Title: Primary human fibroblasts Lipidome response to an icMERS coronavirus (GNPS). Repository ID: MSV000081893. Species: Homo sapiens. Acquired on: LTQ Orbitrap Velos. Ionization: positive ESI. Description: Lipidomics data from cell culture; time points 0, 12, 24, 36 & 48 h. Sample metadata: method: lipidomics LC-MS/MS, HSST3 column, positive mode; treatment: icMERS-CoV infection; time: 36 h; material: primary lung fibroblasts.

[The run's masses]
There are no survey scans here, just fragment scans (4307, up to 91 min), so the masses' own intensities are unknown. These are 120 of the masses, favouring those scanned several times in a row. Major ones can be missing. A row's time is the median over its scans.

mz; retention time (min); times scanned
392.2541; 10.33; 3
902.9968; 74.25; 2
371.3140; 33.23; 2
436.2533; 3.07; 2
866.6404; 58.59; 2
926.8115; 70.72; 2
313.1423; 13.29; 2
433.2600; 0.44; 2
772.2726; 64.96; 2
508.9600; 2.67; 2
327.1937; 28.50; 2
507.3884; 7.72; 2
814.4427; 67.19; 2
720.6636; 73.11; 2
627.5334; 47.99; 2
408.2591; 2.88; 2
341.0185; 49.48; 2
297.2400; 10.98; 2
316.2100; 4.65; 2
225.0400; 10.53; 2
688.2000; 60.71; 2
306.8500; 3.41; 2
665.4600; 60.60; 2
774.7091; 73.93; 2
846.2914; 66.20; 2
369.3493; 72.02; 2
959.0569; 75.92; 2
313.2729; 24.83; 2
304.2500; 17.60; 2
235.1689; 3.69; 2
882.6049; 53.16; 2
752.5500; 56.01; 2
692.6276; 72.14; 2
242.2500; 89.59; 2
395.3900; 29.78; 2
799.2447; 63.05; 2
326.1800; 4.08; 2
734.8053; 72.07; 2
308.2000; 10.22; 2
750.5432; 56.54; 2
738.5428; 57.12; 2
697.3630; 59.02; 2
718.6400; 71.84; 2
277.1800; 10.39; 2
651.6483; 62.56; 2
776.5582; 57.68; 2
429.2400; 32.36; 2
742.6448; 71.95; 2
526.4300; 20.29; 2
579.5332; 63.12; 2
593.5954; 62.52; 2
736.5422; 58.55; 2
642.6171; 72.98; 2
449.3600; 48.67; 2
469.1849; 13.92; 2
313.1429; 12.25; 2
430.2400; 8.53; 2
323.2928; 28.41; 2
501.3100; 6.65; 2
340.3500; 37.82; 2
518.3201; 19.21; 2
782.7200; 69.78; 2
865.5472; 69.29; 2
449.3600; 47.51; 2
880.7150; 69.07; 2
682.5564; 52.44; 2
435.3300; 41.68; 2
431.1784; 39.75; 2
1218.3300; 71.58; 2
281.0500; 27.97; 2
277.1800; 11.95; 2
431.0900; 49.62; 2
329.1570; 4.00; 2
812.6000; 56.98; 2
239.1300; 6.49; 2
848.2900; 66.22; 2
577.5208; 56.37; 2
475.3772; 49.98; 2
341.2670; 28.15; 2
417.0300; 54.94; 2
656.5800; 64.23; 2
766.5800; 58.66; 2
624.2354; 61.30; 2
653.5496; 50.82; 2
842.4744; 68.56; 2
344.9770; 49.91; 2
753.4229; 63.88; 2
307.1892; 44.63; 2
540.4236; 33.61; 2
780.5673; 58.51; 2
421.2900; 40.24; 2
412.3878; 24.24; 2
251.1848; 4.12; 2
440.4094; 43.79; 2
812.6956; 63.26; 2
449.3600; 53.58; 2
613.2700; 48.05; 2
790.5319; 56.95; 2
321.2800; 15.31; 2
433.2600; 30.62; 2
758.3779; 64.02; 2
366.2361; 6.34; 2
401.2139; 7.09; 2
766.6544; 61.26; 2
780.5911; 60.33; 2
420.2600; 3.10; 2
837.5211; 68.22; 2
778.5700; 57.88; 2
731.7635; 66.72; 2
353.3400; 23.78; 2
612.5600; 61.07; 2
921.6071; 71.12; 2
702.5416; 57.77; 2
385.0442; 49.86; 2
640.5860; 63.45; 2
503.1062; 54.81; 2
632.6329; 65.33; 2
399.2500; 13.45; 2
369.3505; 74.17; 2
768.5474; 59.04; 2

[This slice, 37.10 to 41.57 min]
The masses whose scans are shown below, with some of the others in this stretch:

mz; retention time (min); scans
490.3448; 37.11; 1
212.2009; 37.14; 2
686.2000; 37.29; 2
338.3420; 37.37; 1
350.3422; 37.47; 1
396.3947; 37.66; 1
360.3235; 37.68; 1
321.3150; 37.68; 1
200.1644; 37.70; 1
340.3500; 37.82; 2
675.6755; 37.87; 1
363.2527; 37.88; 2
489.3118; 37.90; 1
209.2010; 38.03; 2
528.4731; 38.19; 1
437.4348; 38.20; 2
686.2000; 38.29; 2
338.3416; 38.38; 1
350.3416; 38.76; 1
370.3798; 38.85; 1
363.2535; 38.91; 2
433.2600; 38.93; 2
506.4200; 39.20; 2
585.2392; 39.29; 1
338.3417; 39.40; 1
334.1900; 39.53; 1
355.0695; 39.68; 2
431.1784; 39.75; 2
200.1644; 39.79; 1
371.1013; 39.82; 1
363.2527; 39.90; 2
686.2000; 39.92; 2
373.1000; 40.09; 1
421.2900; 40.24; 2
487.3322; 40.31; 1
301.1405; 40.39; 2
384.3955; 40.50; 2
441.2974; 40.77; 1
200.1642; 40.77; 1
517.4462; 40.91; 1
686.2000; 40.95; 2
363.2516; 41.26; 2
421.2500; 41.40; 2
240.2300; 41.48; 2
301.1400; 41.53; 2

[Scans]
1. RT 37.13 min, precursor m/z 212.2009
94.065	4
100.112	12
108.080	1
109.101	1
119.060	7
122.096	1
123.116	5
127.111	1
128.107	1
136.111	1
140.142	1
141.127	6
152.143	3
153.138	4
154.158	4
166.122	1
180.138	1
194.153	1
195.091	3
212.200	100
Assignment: C13H26NO+; most likely C13H25NO as [M+H]+. No structure assigned.
Peak assignments:
- 212.200 precursor
- 154.158 C10H20N+ (loss of C3H6O)
- 152.143 C10H18N+ (loss of C3H8O)
- 141.127 C9H17O+ (loss of C4H9N)
- 140.142 C9H18N+ (loss of C4H8O)
- 128.107 C7H14NO+ (loss of C6H12)
- 127.111 C8H15O+ (loss of C5H11N)
- 123.116 C9H15+ (loss of C4H11NO)
- 109.101 C8H13+
- 108.080 C7H10N+
- 100.112 C6H14N+
- 94.065 C6H8N+

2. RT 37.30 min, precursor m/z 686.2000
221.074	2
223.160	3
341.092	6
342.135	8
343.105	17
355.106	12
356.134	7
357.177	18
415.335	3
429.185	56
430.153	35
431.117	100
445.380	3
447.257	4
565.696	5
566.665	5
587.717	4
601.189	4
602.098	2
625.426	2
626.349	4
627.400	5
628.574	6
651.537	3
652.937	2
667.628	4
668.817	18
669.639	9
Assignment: Likely siloxane background ion. This scan alone may not settle the call.

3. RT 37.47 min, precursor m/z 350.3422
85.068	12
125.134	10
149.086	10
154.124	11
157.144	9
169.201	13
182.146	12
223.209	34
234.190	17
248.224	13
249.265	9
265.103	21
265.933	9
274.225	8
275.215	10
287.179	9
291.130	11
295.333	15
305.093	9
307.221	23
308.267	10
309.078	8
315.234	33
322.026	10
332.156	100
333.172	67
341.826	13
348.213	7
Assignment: By mass alone: 154.124 C9H16NO+, 125.134 C9H17+.

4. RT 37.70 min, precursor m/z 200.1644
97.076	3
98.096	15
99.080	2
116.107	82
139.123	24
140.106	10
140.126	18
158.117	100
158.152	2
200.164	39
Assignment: C11H22NO2+; most likely C11H21NO2 as [M+H]+. No structure assigned.
Peak assignments:
- 200.164 precursor
- 158.117 C8H16NO2+ (loss of C3H6)
- 140.106 C8H14NO+ (loss of C3H8O)
- 116.107 C6H14NO+ (loss of C5H8O)
- 98.096 C6H12N+

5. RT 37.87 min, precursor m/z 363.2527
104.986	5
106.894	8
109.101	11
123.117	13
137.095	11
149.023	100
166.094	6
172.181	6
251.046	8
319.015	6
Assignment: C22H35O4+; most likely C22H34O4 as [M+H]+. No structure assigned. Class: Benzene and substituted derivatives.
Peak assignments:
- 149.023 C8H5O3+
- 137.095 C9H13O+
- 123.117 C9H15+
- 109.101 C8H13+
Candidates for C22H34O4 [M+H]+, with the chance of each:
- Diheptyl phthalate, CCCCCCCOC(=O)c1ccccc1C(=O)OCCCCCCC 9%
- 2-tetradecoxycarbonylbenzoic acid, CCCCCCCCCCCCCCOC(=O)c1ccccc1C(=O)O 5%
- Diisoheptyl phthalate, CC(C)CCCCOC(=O)c1ccccc1C(=O)OCCCCC(C)C 4%
- other 82%

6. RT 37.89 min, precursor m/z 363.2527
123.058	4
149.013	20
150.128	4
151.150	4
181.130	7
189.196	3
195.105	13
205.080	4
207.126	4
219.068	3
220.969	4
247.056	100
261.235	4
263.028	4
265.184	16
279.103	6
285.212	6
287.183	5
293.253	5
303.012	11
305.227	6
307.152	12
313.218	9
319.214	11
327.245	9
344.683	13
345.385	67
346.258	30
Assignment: Composition C22H35O4+; not identified further. This scan alone may not settle the call. Some main peaks are unassigned, so the spectrum may be mixed.

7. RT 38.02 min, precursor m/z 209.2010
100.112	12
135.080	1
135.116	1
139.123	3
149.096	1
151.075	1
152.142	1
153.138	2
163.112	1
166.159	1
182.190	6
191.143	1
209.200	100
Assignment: C13H25N2+; most likely C13H24N2 as [M+H]+. No structure assigned.
Peak assignments:
- 209.200 precursor
- 182.190 C12H24N+ (loss of HCN)
- 166.159 C11H20N+ (loss of C2H5N)
- 153.138 C9H17N2+ (loss of C4H8)
- 152.142 C10H18N+ (loss of C3H7N)
- 139.123 C8H15N2+ (loss of C5H10)
- 135.116 C10H15+ (loss of C3H10N2)
- 100.112 C6H14N+

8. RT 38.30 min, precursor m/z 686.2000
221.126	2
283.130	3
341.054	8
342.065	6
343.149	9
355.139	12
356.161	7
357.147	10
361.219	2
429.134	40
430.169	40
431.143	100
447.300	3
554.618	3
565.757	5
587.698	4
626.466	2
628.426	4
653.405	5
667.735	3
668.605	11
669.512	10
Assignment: Likely siloxane background ion. This scan alone may not settle the call.

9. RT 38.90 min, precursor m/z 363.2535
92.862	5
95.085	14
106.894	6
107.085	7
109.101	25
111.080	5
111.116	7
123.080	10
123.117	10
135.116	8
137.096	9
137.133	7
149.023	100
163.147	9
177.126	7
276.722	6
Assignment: C22H35O4+; most likely C22H34O4 as [M+H]+. No structure assigned.
Peak assignments:
- 177.126 C12H17O+
- 163.147 C12H19+
- 149.023 C8H5O3+
- 137.133 C10H17+
- 137.096 C9H13O+
- 135.116 C10H15+
- 123.117 C9H15+
- 123.080 C8H11O+
- 111.116 C8H15+
- 111.080 C7H11O+
- 109.101 C8H13+
- 107.085 C8H11+
- 95.085 C7H11+

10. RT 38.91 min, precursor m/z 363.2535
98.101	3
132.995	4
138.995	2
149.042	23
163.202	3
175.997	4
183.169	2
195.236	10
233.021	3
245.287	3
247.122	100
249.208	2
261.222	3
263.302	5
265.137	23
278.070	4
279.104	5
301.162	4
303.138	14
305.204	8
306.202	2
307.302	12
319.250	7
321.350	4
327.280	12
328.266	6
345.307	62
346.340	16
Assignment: Composition C22H35O4+; not identified further. This scan alone may not settle the call. Some main peaks are unassigned, so the spectrum may be mixed.

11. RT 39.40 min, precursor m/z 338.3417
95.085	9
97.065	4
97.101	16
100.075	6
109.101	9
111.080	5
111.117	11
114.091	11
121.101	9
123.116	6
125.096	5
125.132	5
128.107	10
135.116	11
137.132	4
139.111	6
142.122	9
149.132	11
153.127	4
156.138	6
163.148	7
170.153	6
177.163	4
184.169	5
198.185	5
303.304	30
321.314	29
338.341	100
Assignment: [M+H]+ of FA 22:1 amide, C22H43NO.
Peak assignments:
- 338.341 precursor
- 321.314 C22H41O+ (loss of NH3)
- 303.304 C22H39+ (loss of H2O + NH3)
- 198.185 C12H24NO+
- 184.169 C11H22NO+
- 177.163 C13H21+
- 170.153 C10H20NO+
- 163.148 C12H19+
- 156.138 C9H18NO+
- 153.127 C10H17O+
- 149.132 C11H17+
- 142.122 C8H16NO+
- 139.111 C9H15O+
- 137.132 C10H17+
- 135.116 C10H15+
- 128.107 C7H14NO+
- 125.132 C9H17+
- 125.096 C8H13O+
- 123.116 C9H15+
- 121.101 C9H13+
- 114.091 C6H12NO+
- 111.117 C8H15+
- 111.080 C7H11O+
- 109.101 C8H13+
- 100.075 C5H10NO+
- 97.101 C7H13+
- 97.065 C6H9O+
- 95.085 C7H11+

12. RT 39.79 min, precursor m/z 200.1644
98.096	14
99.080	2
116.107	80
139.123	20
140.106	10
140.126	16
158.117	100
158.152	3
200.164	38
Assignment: C11H22NO2+; most likely C11H21NO2 as [M+H]+. No structure assigned.
Peak assignments:
- 200.164 precursor
- 158.117 C8H16NO2+ (loss of C3H6)
- 140.106 C8H14NO+ (loss of C3H8O)
- 116.107 C6H14NO+ (loss of C5H8O)
- 98.096 C6H12N+

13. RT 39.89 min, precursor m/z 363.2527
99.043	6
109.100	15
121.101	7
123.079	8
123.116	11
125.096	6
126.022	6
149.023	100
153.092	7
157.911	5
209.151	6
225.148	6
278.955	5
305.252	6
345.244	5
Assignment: C22H35O4+; most likely C22H34O4 as [M+H]+. No structure assigned.
Peak assignments:
- 345.244 C22H33O3+ (loss of H2O)
- 225.148 C13H21O3+
- 149.023 C8H5O3+
- 125.096 C8H13O+
- 123.116 C9H15+
- 123.079 C8H11O+
- 121.101 C9H13+
- 109.100 C8H13+
- 99.043 C5H7O2+

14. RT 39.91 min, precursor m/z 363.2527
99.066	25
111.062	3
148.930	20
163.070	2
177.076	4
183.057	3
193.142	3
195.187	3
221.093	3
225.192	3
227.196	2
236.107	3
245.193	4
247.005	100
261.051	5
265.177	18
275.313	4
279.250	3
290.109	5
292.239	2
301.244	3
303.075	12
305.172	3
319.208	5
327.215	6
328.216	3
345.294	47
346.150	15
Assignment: Composition C22H35O4+; not identified further. This scan alone may not settle the call. Some main peaks are unassigned, so the spectrum may be mixed.

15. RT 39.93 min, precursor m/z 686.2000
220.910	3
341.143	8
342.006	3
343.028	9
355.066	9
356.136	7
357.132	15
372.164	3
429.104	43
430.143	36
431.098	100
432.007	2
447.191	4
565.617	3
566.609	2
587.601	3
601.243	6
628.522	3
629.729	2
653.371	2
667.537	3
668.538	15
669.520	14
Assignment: Likely siloxane background ion. This scan alone may not settle the call.

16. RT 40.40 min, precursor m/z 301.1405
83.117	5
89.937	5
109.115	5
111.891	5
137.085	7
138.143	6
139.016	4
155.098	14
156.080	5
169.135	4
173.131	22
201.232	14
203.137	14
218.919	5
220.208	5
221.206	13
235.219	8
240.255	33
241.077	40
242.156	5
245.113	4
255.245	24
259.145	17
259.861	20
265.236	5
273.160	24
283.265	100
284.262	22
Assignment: Composition C16H22NaO4+; not identified further. Another ion of the same compound would help confirm this. Some main peaks are unassigned, so the spectrum may be mixed.

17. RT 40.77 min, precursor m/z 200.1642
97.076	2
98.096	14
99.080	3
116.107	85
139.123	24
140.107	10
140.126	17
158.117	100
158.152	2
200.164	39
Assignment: C11H22NO2+; most likely C11H21NO2 as [M+H]+. No structure assigned.
Peak assignments:
- 200.164 precursor
- 158.117 C8H16NO2+ (loss of C3H6)
- 140.107 C8H14NO+ (loss of C3H8O)
- 116.107 C6H14NO+ (loss of C5H8O)
- 98.096 C6H12N+

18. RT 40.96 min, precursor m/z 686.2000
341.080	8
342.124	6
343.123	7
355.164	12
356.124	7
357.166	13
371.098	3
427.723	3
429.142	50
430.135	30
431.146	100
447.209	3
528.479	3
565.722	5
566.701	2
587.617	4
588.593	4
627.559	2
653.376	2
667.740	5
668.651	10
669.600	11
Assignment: Likely siloxane background ion. This scan alone may not settle the call.

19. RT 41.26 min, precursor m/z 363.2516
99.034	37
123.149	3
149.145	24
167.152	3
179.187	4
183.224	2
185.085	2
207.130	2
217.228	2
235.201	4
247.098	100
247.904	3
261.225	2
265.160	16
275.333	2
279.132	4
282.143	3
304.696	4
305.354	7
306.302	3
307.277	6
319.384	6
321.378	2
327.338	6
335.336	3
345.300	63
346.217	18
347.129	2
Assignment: Composition C22H35O4+; not identified further. This scan alone may not settle the call. Some main peaks are unassigned, so the spectrum may be mixed.

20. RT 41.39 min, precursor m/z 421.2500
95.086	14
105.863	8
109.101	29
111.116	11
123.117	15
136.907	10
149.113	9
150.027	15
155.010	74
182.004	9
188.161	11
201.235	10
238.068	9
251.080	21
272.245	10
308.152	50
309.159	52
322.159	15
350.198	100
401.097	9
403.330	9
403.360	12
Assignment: By mass alone: 123.117 C9H15+, 111.116 C8H15+, 109.101 C8H13+, 95.086 C7H11+.

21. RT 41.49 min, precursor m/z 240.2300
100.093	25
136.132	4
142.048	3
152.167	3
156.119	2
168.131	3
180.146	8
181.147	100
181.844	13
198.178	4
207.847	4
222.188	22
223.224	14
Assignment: Tentative composition C15H30NO+. This scan alone may not settle the call.

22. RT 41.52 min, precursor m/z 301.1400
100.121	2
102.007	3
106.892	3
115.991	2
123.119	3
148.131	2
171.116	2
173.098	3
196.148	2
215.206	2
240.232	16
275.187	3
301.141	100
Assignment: Composition C16H22NaO4+; not identified further. Another ion of the same compound would help confirm this.

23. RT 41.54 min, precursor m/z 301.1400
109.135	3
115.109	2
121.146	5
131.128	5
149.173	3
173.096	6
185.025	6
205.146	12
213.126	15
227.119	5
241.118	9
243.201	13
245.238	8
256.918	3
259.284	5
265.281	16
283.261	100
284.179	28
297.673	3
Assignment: Composition C16H22NaO4+; not identified further. Another ion of the same compound would help confirm this. Some main peaks are unassigned, so the spectrum may be mixed.

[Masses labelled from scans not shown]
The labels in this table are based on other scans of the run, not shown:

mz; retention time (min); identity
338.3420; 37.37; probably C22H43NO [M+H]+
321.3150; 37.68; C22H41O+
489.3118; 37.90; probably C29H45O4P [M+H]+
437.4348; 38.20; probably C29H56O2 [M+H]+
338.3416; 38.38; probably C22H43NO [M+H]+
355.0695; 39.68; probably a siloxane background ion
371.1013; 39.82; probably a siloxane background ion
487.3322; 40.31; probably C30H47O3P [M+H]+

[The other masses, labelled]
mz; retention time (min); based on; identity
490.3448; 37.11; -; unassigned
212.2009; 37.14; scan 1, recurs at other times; probably C13H25NO [M+H]+ (perhaps background, or a peak's tail)
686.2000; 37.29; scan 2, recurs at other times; probably a siloxane background ion (perhaps background, or a peak's tail)
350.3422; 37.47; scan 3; unassigned
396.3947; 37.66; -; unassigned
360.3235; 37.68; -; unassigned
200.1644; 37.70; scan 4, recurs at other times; probably C11H21NO2 [M+H]+ (perhaps background, or a peak's tail)
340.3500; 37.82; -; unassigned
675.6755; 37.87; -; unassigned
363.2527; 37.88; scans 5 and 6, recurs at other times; probably C22H34O4 [M+H]+ (perhaps background, or a peak's tail)
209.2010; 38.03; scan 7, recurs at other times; probably C13H24N2 [M+H]+ (perhaps background, or a peak's tail)
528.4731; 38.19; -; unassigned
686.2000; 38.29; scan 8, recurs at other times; probably a siloxane background ion (perhaps background, or a peak's tail)
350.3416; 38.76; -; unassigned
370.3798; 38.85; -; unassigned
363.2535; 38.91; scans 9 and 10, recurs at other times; probably C22H34O4 [M+H]+ (perhaps background, or a peak's tail)
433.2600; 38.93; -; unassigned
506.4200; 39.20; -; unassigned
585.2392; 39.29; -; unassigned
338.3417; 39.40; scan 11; FA 22:1 amide, C22H43NO [M+H]+, usually a lab contaminant
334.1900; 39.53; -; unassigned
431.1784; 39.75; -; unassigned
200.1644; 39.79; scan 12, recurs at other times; probably C11H21NO2 [M+H]+ (perhaps background, or a peak's tail)
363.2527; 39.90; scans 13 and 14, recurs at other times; probably C22H34O4 [M+H]+ (perhaps background, or a peak's tail)
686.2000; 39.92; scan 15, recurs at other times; probably a siloxane background ion (perhaps background, or a peak's tail)
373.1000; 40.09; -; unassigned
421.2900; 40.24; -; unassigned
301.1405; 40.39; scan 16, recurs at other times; probably C16H22NaO4+ (the spectrum may be mixed) (perhaps background, or a peak's tail)
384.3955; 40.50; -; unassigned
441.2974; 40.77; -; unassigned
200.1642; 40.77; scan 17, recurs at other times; probably C11H21NO2 [M+H]+ (perhaps background, or a peak's tail)
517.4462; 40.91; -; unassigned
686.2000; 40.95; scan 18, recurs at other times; probably a siloxane background ion (perhaps background, or a peak's tail)
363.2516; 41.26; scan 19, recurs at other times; probably C22H35O4+ (the spectrum may be mixed) (perhaps background, or a peak's tail)
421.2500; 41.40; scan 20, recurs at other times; unassigned (perhaps background, or a peak's tail)
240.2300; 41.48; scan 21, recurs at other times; tentatively C15H30NO+ (perhaps background, or a peak's tail)
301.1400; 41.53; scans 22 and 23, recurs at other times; probably C16H22NaO4+ (perhaps background, or a peak's tail)